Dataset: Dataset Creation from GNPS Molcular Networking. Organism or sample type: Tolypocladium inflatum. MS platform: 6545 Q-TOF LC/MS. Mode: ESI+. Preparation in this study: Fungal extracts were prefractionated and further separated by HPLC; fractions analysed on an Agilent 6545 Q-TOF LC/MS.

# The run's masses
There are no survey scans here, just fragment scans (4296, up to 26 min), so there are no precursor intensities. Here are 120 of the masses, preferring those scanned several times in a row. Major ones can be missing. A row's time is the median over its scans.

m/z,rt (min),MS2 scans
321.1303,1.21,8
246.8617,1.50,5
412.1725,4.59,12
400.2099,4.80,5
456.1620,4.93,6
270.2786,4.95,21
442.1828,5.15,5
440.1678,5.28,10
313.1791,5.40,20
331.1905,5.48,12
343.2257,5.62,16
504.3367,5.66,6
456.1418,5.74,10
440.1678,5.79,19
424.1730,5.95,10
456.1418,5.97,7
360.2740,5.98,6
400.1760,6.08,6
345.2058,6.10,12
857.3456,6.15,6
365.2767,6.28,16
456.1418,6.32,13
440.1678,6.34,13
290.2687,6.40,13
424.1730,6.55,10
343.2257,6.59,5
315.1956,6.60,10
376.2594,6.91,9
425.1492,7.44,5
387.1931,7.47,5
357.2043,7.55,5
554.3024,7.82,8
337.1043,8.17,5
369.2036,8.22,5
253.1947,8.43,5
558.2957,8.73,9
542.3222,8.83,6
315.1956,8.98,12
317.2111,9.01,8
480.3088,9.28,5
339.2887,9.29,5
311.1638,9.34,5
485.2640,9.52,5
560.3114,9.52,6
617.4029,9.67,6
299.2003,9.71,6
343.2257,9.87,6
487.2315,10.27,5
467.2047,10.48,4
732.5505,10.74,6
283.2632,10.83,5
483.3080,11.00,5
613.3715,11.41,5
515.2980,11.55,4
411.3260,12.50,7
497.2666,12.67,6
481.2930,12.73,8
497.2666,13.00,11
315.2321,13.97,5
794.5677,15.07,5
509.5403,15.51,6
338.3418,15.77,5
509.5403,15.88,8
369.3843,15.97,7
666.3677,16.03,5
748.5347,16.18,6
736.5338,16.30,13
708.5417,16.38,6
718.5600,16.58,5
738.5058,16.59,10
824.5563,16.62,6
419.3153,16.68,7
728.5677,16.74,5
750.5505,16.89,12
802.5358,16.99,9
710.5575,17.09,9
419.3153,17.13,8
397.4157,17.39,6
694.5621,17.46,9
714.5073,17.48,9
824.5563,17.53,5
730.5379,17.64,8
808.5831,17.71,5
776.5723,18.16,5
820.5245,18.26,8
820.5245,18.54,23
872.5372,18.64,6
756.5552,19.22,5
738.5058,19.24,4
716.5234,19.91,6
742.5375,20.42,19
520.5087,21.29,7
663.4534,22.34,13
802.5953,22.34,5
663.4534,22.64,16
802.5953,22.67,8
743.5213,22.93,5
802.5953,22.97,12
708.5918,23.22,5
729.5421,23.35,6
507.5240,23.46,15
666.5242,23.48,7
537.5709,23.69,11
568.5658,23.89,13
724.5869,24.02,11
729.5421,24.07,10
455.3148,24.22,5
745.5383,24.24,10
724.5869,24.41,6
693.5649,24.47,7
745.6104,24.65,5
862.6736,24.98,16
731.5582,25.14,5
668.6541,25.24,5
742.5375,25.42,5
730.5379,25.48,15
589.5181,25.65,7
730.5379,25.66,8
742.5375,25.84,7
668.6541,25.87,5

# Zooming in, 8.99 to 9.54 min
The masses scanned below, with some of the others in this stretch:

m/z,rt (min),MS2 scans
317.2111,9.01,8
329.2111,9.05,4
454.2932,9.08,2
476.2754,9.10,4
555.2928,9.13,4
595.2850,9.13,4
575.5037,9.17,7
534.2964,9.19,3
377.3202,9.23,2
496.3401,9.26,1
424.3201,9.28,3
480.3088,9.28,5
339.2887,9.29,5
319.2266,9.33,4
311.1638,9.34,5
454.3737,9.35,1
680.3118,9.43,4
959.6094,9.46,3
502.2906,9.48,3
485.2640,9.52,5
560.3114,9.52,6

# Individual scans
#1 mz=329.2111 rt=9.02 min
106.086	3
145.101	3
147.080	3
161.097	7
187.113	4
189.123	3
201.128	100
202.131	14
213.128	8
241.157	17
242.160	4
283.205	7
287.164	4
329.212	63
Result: Ion C21H29O3+, likely [M+H]+ of C21H28O3; structure open. Class: Prenol lipids.
Ranked candidates for C21H28O3 [M+H]+:
- Cc1cc2c(cc1C(C)C)C(=O)CC1C(C)(C(=O)O)CCCC21C (in silico) 0.09
- CCC1(C(=O)O)CCCC2(C)c3ccc(C(C)C)cc3C(=O)CC12 0.07
- Cc1c(C(C)C)ccc2c1C(=O)CC1C(C)(C(=O)O)CCCC21C 0.06
- methyl 7-oxodehydroabietate, COC(=O)C1(C)CCCC2(C)c3ccc(C(C)C)cc3C(=O)CC12 0.04
- other 0.74
Fragment ions:
- 161.097 C11H13O+ loss of C10H16O2
- 201.128 C14H17O+ loss of C7H12O2
- 213.128 C15H17O+ loss of C6H12O2
- 287.164 C18H23O3+ loss of C3H6
- 329.212 C21H29O3+ precursor

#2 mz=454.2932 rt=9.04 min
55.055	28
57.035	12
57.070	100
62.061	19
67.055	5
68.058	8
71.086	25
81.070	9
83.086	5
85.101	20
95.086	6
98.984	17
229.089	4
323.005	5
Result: Ion C21H45NO7P+, likely [M+H]+ of C21H44NO7P; structure open.
Fragment ions:
- 55.055 C4H7+
- 57.070 C4H9+
- 62.061 C2H8NO+
- 71.086 C5H11+
- 81.070 C6H9+
- 83.086 C6H11+
- 85.101 C6H13+
- 95.086 C7H11+
- 98.984 H4O4P+

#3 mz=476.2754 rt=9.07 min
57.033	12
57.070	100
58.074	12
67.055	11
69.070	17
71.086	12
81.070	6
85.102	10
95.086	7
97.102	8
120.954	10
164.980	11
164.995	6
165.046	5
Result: Comes out with scan 2, and the two masses fit one molecule, C21H44NO7P, as [M+H]+ there and [M+Na]+ here. Likely the lipid LPE 16:0 (C21H44NO7P, [M+Na]+). This scan alone may not settle the call.
Fragment ions:
- 57.033 C3H5O+
- 57.070 C4H9+
- 67.055 C5H7+
- 69.070 C5H9+
- 71.086 C5H11+
- 81.070 C6H9+
- 85.102 C6H13+
- 95.086 C7H11+
- 97.102 C7H13+

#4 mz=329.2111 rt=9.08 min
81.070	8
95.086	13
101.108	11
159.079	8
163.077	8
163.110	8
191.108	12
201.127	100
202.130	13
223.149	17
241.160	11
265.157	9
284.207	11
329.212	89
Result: Ion C21H29O3+, likely [M+H]+ of C21H28O3; structure open.
Ranked candidates for C21H28O3 [M+H]+:
- CCC1(C(=O)O)CCCC2(C)c3ccc(C(C)C)cc3C(=O)CC12 0.14
- Cc1c(C(C)C)ccc2c1C(=O)CC1C(C)(C(=O)O)CCCC21C 0.08
- other 0.78
Fragment ions:
- 81.070 C6H9+
- 95.086 C7H11+
- 201.127 C14H17O+ loss of C7H12O2
- 223.149 C17H19+ loss of C4H10O3
- 329.212 C21H29O3+ precursor

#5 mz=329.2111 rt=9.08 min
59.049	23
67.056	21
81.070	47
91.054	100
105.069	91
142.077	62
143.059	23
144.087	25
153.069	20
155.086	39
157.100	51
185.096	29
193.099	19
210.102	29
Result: The ion is C21H29O3+.
Fragment ions:
- 59.049 C3H7O+
- 81.070 C6H9+
- 91.054 C7H7+
- 105.069 C8H9+
- 142.077 C11H10+•
- 155.086 C12H11+ loss of C9H18O3
- 157.100 C12H13+ loss of C9H16O3
- 185.096 C13H13O+ loss of C8H16O2

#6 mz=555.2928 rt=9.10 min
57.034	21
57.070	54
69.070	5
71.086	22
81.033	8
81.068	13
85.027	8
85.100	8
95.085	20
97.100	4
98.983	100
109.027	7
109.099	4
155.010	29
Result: Tentative composition C30H44NaO8+. This scan alone may not settle the call.
Fragment ions:
- 57.034 C3H5O+
- 57.070 C4H9+
- 69.070 C5H9+
- 71.086 C5H11+
- 81.033 C5H5O+
- 95.085 C7H11+
- 97.100 C7H13+

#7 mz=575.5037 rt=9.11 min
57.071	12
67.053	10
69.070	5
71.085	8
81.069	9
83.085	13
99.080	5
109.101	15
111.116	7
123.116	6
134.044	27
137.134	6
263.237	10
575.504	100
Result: The ion is C37H67O4+.
Fragment ions:
- 57.071 C4H9+
- 69.070 C5H9+
- 71.085 C5H11+
- 81.069 C6H9+
- 83.085 C6H11+
- 99.080 C6H11O+
- 109.101 C8H13+
- 111.116 C8H15+
- 263.237 C18H31O+
- 575.504 C37H67O4+ precursor

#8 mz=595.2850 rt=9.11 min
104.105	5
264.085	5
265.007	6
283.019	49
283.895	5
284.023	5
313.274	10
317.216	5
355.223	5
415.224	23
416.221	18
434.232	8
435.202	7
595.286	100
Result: Tentatively the lipid LPI 16:0 (C25H49O12P, [M+Na]+).

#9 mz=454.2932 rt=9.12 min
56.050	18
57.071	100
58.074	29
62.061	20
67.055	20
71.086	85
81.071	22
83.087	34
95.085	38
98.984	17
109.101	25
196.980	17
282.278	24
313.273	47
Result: Comes out with scan 3, and the two masses fit one molecule, C21H44NO7P, as [M+Na]+ there and [M+H]+ here. Lipid: LPE 16:0 (C21H44NO7P, [M+H]+).
Fragment ions:
- 56.050 C3H6N+
- 57.071 C4H9+
- 67.055 C5H7+
- 71.086 C5H11+
- 81.071 C6H9+
- 95.085 C7H11+
- 98.984 H4O4P+
- 109.101 C8H13+
- 313.273 C19H37O3+ loss of C2H8NO4P

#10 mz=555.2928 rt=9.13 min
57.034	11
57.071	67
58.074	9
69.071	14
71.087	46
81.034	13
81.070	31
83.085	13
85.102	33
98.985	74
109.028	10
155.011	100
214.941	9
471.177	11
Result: Tentative composition C30H44NaO8+. This scan alone may not settle the call.
Fragment ions:
- 57.034 C3H5O+
- 57.071 C4H9+
- 69.071 C5H9+
- 81.034 C5H5O+
- 81.070 C6H9+
- 83.085 C6H11+
- 85.102 C6H13+
- 109.028 C6H5O2+

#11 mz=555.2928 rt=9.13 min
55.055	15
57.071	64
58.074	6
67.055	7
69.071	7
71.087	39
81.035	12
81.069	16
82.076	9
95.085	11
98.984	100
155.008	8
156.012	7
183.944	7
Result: Tentative composition C30H44NaO8+. This scan alone may not settle the call.
Fragment ions:
- 55.055 C4H7+
- 57.071 C4H9+
- 67.055 C5H7+
- 81.069 C6H9+
- 95.085 C7H11+

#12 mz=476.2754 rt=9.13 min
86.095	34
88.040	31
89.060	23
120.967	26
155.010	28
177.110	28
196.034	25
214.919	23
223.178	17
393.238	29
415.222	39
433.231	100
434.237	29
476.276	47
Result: Elutes with scan 2, and the two masses fit one molecule, C21H44NO7P, as [M+H]+ there and [M+Na]+ here. Tentatively the lipid LPE 16:0 (C21H44NO7P, [M+Na]+).
Fragment ions:
- 88.040 C3H6NO2+
- 89.060 C4H9O2+
- 196.034 C3H12NNaO5P+
- 393.238 C17H39NaO6P+ loss of C4H5NO
- 415.222 C19H37NaO6P+ loss of C2H7NO
- 433.231 C19H39NaO7P+ loss of C2H5N
- 476.276 C21H44NNaO7P+ precursor

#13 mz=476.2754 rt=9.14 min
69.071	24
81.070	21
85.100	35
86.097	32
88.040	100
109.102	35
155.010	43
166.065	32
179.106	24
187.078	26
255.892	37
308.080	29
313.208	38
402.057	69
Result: Elutes with scan 2, and the two masses fit one molecule, C21H44NO7P, as [M+H]+ there and [M+Na]+ here. Likely the lipid LPE 16:0 (C21H44NO7P, [M+Na]+). This scan alone may not settle the call.
Fragment ions:
- 69.071 C5H9+
- 81.070 C6H9+
- 85.100 C6H13+
- 86.097 C5H12N+
- 88.040 C3H6NO2+
- 166.065 C12H8N+
- 179.106 C11H15O2+

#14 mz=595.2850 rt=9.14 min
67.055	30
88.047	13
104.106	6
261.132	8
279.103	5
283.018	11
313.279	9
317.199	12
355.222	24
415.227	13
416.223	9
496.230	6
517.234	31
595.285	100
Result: Tentative composition C25H49NaO12P+. This scan alone may not settle the call.

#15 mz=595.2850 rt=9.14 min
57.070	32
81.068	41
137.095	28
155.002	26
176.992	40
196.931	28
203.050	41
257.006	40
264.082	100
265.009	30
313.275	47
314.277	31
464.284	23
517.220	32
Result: Tentatively the lipid LPI 16:0 (C25H49O12P, [M+Na]+). This scan alone may not settle the call.
Fragment ions:
- 57.070 C4H9+
- 176.992 C3H7NaO5P+
- 265.009 C6H11NaO8P+

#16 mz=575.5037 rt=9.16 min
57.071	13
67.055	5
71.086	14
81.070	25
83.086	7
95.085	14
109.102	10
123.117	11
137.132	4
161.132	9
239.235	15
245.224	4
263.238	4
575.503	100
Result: Tentative composition C37H67O4+.
Fragment ions:
- 57.071 C4H9+
- 67.055 C5H7+
- 71.086 C5H11+
- 81.070 C6H9+
- 83.086 C6H11+
- 95.085 C7H11+
- 109.102 C8H13+
- 123.117 C9H15+
- 137.132 C10H17+
- 161.132 C12H17+
- 263.238 C18H31O+
- 575.503 C37H67O4+ precursor

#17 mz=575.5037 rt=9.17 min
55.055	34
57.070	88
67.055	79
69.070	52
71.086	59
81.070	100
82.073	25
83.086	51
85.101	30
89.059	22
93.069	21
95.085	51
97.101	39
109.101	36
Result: Ion C37H67O4+, likely [M+H-H2O]+ of C37H68O5; structure open.
Fragment ions:
- 55.055 C4H7+
- 57.070 C4H9+
- 67.055 C5H7+
- 69.070 C5H9+
- 71.086 C5H11+
- 81.070 C6H9+
- 83.086 C6H11+
- 85.101 C6H13+
- 95.085 C7H11+
- 97.101 C7H13+
- 109.101 C8H13+

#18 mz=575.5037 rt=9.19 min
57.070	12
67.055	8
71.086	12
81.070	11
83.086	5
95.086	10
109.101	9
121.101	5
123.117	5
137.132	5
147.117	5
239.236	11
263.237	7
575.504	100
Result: Ion C37H67O4+, likely [M+H-H2O]+ of C37H68O5; structure open.
Fragment ions:
- 57.070 C4H9+
- 71.086 C5H11+
- 81.070 C6H9+
- 83.086 C6H11+
- 95.086 C7H11+
- 109.101 C8H13+
- 121.101 C9H13+
- 123.117 C9H15+
- 137.132 C10H17+
- 147.117 C11H15+
- 239.236 C16H31O+
- 263.237 C18H31O+
- 575.504 C37H67O4+ precursor

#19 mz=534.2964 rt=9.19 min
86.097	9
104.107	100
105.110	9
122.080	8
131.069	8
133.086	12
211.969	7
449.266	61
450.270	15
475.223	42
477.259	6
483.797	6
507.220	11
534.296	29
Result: Likely the lipid LPC 16:0 (C24H50NO7P, [M+K]+).
Fragment ions:
- 86.097 C5H12N+
- 104.107 C5H14NO+
- 475.223 C21H41KO7P+ loss of C3H9N
- 534.296 C24H50KNO7P+ precursor

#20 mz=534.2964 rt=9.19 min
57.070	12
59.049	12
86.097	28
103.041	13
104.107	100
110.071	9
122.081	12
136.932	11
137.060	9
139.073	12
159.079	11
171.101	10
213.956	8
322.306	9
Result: Likely the lipid LPC 16:0 (C24H50NO7P, [M+K]+). This scan alone may not settle the call.
Fragment ions:
- 57.070 C4H9+
- 59.049 C3H7O+
- 86.097 C5H12N+
- 104.107 C5H14NO+
- 122.081 C4H12NO3+
- 137.060 C8H9O2+

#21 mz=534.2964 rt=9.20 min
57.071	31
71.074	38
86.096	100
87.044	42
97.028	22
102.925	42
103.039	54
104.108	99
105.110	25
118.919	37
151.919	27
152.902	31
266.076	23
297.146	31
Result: Likely the lipid LPC 16:0 (C24H50NO7P, [M+K]+). This scan alone may not settle the call.
Fragment ions:
- 86.096 C5H12N+
- 87.044 C4H7O2+
- 97.028 C5H5O2+
- 103.039 C4H7O3+
- 104.108 C5H14NO+

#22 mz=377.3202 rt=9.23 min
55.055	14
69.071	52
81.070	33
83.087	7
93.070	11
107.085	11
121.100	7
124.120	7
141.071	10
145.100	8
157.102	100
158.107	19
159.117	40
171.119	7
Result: Tentative composition C28H41+. The call may need more than this one scan.
Ranked candidates:
- Cc1c2c(cc3c1CCC1(C)C3CCC1C(C)C=CC(C)C(C)C)CCC=C2 as [M+H]+ 0.09
- Cc1c2c(cc3c1CCC1(C)C3CCC1C(C)C=CC(C)C(C)C)CC(O)CC2 as [M+H-H2O]+ 0.03
- Cc1c2c(cc3c1CCC1(C)C(C(C)CCC(C)C(C)C)CC(O)C31O)CCCC2 as [M+H-2H2O]+ 0.03
- other 0.85
Fragment ions:
- 55.055 C4H7+
- 69.071 C5H9+
- 81.070 C6H9+
- 93.070 C7H9+
- 107.085 C8H11+
- 145.100 C11H13+
- 157.102 C12H13+
- 159.117 C12H15+

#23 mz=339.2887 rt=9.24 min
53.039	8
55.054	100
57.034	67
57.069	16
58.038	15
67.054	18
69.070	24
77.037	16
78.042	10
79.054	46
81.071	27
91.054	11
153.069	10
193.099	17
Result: Ion C21H39O3+, likely [M+H]+ of C21H38O3; structure open.
Ranked candidates for C21H38O3 [M+H]+:
- Glycidyl oleate, CCCCCCCCC=CCCCCCCCC(=O)OCC1CO1 0.49
- other 0.51
Fragment ions:
- 53.039 C4H5+
- 55.054 C4H7+
- 57.034 C3H5O+
- 57.069 C4H9+
- 67.054 C5H7+
- 69.070 C5H9+
- 79.054 C6H7+
- 81.071 C6H9+
- 91.054 C7H7+

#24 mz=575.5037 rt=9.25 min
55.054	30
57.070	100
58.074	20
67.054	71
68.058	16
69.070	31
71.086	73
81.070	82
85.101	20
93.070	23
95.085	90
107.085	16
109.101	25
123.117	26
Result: Ion C37H67O4+, likely [M+H-H2O]+ of C37H68O5; structure open.
Fragment ions:
- 55.054 C4H7+
- 57.070 C4H9+
- 67.054 C5H7+
- 69.070 C5H9+
- 71.086 C5H11+
- 81.070 C6H9+
- 85.101 C6H13+
- 93.070 C7H9+
- 95.085 C7H11+
- 107.085 C8H11+
- 109.101 C8H13+
- 123.117 C9H15+

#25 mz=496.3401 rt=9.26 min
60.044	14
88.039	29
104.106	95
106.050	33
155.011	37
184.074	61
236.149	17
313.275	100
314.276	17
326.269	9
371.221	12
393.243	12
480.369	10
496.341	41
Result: Appears at about the same time as scan 19, and together they fit one molecule, C24H50NO7P, as [M+K]+ there and [M+H]+ here. lysophosphatidylcholine; LPC 16:0; C24H50NO7P; [M+H]+.
Fragment ions:
- 60.044 C2H6NO+
- 88.039 C3H6NO2+
- 104.106 C5H14NO+
- 106.050 C3H8NO3+
- 155.011 C3H8O5P+
- 184.074 C5H15NO4P+
- 313.275 C19H37O3+ loss of C5H14NO4P
- 326.269 C19H36NO3+
- 371.221 C16H36O7P+ loss of C8H15N
- 496.341 C24H51NO7P+ precursor

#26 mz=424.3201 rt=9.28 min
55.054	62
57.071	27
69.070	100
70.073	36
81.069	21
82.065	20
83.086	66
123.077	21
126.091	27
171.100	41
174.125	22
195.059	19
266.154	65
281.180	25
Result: Low-mass fragments fit 82.065 C5H8N+, 69.070 C5H9+, 55.054 C4H7+.

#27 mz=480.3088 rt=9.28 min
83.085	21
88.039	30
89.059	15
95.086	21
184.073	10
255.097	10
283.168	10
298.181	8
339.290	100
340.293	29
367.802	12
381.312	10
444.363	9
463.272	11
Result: The ion is C23H47NO7P+.
Fragment ions:
- 83.085 C6H11+
- 88.039 C3H6NO2+
- 89.059 C4H9O2+
- 95.086 C7H11+
- 184.073 C5H15NO4P+
- 339.290 C21H39O3+ loss of C2H8NO4P
- 381.312 C20H46O4P+ loss of C3HNO3

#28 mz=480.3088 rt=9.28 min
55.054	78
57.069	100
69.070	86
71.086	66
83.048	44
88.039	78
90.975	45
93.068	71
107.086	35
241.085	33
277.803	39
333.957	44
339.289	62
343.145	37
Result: [M+H]+ of LPE 18:1, C23H46NO7P (rule-based lipid annotation).
Fragment ions:
- 55.054 C4H7+
- 57.069 C4H9+
- 69.070 C5H9+
- 71.086 C5H11+
- 88.039 C3H6NO2+
- 107.086 C8H11+
- 339.289 C21H39O3+ loss of C2H8NO4P

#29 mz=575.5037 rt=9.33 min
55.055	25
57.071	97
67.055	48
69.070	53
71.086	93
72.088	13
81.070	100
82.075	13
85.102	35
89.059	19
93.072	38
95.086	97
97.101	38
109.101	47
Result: Ion C37H67O4+, likely [M+H-H2O]+ of C37H68O5; structure open.
Fragment ions:
- 55.055 C4H7+
- 57.071 C4H9+
- 67.055 C5H7+
- 69.070 C5H9+
- 71.086 C5H11+
- 81.070 C6H9+
- 85.102 C6H13+
- 95.086 C7H11+
- 97.101 C7H13+
- 109.101 C8H13+

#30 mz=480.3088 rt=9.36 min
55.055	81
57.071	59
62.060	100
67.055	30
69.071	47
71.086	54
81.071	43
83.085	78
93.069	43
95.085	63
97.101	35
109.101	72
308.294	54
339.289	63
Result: Lipid: LPE 18:1 (C23H46NO7P, [M+H]+).
Fragment ions:
- 55.055 C4H7+
- 62.060 C2H8NO+
- 67.055 C5H7+
- 69.071 C5H9+
- 71.086 C5H11+
- 83.085 C6H11+
- 93.069 C7H9+
- 95.085 C7H11+
- 97.101 C7H13+
- 109.101 C8H13+
- 339.289 C21H39O3+ loss of C2H8NO4P

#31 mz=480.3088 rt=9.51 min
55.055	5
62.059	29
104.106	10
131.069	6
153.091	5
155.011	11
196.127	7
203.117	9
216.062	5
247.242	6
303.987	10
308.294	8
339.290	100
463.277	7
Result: Fragments are those of a lysophosphatidylethanolamine. Mass fits LPE 18:1, C23H46NO7P, as [M+H]+.
Fragment ions:
- 55.055 C4H7+
- 131.069 C6H11O3+
- 153.091 C9H13O2+
- 155.011 C3H8O5P+
- 216.062 C5H15NO6P+
- 247.242 C18H31+
- 339.290 C21H39O3+ loss of C2H8NO4P

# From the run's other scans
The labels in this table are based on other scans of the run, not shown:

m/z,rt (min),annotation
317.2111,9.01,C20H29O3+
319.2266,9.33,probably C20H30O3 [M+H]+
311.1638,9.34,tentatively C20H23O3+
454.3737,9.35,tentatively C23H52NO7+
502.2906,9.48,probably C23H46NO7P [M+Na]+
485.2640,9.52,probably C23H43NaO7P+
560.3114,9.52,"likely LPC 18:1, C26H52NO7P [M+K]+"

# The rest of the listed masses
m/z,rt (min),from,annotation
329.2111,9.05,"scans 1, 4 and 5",probably C21H28O3 [M+H]+
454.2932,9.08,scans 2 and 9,"LPE 16:0, C21H44NO7P [M+H]+"
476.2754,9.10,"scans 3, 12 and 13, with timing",probably [M+Na]+ of the molecule that gives 454.2932 (LPE 16:0)
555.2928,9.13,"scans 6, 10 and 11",tentatively C30H44NaO8+
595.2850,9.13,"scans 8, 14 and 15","tentatively LPI 16:0, C25H49O12P [M+Na]+"
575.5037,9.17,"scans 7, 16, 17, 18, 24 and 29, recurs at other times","probably C37H68O5 [M+H-H2O]+ (perhaps background, or a peak's tail)"
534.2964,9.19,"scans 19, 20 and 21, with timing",probably [M+K]+ of the molecule that gives 496.3401 (LPC 16:0)
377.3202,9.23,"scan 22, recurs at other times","tentatively C28H41+ (perhaps background, or a peak's tail)"
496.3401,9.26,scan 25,"LPC 16:0, C24H50NO7P [M+H]+"
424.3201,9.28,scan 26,unknown
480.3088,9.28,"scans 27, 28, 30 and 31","LPE 18:1, C23H46NO7P [M+H]+"
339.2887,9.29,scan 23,probably C21H38O3 [M+H]+
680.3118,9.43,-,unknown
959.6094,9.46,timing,probably [2M+H]+ of the molecule that gives 502.2906 (C23H46NO7P)

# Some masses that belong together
- At 9.08 min, 2 masses probably come from one molecule, LPE 16:0 (C21H44NO7P): 454.2932 [M+H]+ and 476.2754 [M+Na]+.
- At 9.26 min, 2 masses probably come from one molecule, LPC 16:0 (C24H50NO7P): 496.3401 [M+H]+ and 534.2964 [M+K]+.
- At 9.48 min, 2 masses probably come from one molecule, C23H46NO7P: 502.2906 [M+Na]+ and 959.6094 [2M+H]+.